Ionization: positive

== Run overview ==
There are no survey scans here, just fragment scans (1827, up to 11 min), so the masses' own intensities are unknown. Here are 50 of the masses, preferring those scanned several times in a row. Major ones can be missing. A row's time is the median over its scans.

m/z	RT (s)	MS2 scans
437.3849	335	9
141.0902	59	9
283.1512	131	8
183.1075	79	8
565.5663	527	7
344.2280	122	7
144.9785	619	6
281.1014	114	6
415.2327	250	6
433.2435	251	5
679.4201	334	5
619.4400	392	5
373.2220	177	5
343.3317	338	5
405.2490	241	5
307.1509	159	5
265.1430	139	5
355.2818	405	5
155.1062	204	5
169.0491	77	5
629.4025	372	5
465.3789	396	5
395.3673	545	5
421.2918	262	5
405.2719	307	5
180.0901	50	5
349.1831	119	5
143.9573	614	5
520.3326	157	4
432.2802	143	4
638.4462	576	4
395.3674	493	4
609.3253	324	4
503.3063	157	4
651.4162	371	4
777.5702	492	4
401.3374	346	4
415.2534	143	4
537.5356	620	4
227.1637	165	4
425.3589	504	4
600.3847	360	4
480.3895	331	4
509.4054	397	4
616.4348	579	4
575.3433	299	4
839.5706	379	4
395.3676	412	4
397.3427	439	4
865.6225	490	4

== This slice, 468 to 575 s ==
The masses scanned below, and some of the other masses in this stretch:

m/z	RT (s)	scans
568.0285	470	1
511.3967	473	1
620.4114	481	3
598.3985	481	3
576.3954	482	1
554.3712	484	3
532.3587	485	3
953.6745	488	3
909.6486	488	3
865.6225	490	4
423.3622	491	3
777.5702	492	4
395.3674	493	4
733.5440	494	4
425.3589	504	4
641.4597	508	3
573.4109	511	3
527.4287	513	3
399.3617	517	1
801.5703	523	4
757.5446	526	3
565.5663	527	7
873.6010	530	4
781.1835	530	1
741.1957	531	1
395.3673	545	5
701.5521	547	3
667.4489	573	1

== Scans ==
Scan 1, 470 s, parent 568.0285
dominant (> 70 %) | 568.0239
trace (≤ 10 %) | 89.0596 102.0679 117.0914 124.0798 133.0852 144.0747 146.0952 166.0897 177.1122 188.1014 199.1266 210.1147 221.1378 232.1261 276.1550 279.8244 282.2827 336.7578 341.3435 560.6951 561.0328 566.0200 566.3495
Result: Small ions: 117.0914 C6H13O2+, 89.0596 C4H9O2+. No formula scored well. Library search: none.

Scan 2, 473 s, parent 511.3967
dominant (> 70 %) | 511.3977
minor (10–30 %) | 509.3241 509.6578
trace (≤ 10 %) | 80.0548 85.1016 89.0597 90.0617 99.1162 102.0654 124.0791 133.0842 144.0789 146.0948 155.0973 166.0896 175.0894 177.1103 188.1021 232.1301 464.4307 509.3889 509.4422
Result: Small ions: 102.0654 C3H8N3O+, 89.0597 C4H9O2+. No formula scored well. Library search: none.

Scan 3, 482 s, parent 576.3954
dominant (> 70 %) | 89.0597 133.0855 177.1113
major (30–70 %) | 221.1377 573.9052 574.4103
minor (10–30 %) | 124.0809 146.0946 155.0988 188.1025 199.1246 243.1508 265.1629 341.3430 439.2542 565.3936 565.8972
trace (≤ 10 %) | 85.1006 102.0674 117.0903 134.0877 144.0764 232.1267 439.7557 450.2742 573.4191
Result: Small ions: 144.0764 C5H10N3O2+, 133.0855 C6H13O3+, 89.0597 C4H9O2+, 85.1006 C6H13+. No formula scored well. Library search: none.

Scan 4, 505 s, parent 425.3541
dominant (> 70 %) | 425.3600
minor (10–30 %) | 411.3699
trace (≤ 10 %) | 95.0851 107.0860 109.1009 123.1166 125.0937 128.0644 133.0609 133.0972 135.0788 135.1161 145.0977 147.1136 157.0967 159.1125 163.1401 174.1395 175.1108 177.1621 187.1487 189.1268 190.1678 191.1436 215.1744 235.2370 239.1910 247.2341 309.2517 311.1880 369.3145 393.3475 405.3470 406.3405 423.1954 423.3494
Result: Precursor loses HF to 405.3470. Small ions: 159.1125 C7H15N2O2+, 157.0967 C7H13N2O2+, 135.1161 C10H15+, 133.0972 C5H13N2O2+, 123.1166 C9H15+, 109.1009 C8H13+, 95.0851 C7H11+. No formula scored well. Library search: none.

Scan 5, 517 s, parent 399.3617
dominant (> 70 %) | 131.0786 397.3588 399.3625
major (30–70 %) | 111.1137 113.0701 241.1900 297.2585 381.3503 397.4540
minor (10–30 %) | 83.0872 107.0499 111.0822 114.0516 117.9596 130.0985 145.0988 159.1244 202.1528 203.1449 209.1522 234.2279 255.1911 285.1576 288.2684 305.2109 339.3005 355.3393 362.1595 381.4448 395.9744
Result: Best ion formula, uncertain: C28H47O+. This scan alone may not settle the call.

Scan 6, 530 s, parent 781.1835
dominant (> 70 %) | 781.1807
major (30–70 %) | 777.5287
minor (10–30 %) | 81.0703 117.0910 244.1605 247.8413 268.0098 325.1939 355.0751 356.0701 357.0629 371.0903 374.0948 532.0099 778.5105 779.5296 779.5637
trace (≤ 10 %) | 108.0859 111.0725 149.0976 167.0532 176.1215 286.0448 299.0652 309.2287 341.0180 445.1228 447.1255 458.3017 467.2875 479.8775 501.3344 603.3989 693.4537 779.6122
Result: Small ions: 117.0910 C6H13O2+, 81.0703 C6H9+. No formula scored well. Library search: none.

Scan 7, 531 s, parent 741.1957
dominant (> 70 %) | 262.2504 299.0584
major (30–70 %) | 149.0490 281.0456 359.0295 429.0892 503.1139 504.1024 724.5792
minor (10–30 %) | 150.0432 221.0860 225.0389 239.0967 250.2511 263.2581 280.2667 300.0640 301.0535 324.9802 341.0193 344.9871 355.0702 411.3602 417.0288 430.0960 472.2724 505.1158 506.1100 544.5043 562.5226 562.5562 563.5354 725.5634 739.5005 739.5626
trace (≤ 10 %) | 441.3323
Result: Likely siloxane background ion. This scan alone may not settle the call. Estimated probability 0.93.

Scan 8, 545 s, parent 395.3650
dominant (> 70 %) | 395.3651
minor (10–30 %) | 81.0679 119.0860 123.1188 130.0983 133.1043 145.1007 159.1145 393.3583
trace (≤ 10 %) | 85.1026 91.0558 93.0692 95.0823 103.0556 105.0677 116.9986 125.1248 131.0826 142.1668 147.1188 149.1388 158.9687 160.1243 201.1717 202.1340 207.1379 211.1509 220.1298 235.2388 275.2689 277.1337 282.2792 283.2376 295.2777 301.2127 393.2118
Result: The ion is C29H47+. This scan alone may not settle the call.

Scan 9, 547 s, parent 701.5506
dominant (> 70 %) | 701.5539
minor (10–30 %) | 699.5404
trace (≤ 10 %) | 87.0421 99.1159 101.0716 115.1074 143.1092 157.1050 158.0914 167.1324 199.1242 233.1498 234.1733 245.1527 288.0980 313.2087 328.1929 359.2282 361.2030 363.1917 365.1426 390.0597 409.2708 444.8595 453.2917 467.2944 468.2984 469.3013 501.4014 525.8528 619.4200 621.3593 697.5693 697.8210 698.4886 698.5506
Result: Small ions: 158.0914 C6H12N3O2+, 99.1159 C7H15+. No formula scored well. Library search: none.

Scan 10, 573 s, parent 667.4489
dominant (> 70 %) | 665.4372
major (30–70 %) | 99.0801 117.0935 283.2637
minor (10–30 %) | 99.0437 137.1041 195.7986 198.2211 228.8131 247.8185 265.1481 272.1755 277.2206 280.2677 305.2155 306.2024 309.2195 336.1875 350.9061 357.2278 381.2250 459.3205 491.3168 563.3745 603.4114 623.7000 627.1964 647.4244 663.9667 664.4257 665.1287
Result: Small ions: 99.0801 C6H11O+, 99.0437 C5H7O2+. No formula scored well. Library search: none.

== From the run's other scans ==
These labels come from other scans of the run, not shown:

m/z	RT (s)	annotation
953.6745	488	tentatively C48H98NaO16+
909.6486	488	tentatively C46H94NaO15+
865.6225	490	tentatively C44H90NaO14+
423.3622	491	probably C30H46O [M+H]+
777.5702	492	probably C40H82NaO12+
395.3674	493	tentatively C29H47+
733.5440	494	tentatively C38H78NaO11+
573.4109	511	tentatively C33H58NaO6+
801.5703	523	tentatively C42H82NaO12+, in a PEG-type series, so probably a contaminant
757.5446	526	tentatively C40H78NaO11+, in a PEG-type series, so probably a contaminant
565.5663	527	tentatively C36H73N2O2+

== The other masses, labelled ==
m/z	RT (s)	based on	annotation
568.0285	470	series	probably an ethoxylated polymer, one of a series with steps of C2H4O
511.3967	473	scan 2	unassigned
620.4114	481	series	probably an ethoxylated polymer, one of a series with steps of C2H4O
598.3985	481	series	probably an ethoxylated polymer, one of a series with steps of C2H4O
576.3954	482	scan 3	unassigned
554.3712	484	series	probably an ethoxylated polymer, one of a series with steps of C2H4O
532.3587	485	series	probably an ethoxylated polymer, one of a series with steps of C2H4O
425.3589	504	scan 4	unassigned
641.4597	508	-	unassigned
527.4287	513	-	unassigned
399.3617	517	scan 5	tentatively C28H47O+
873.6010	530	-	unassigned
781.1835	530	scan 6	unassigned
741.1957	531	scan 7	probably a siloxane background ion
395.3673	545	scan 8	probably C29H47+
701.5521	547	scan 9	unassigned
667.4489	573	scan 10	unassigned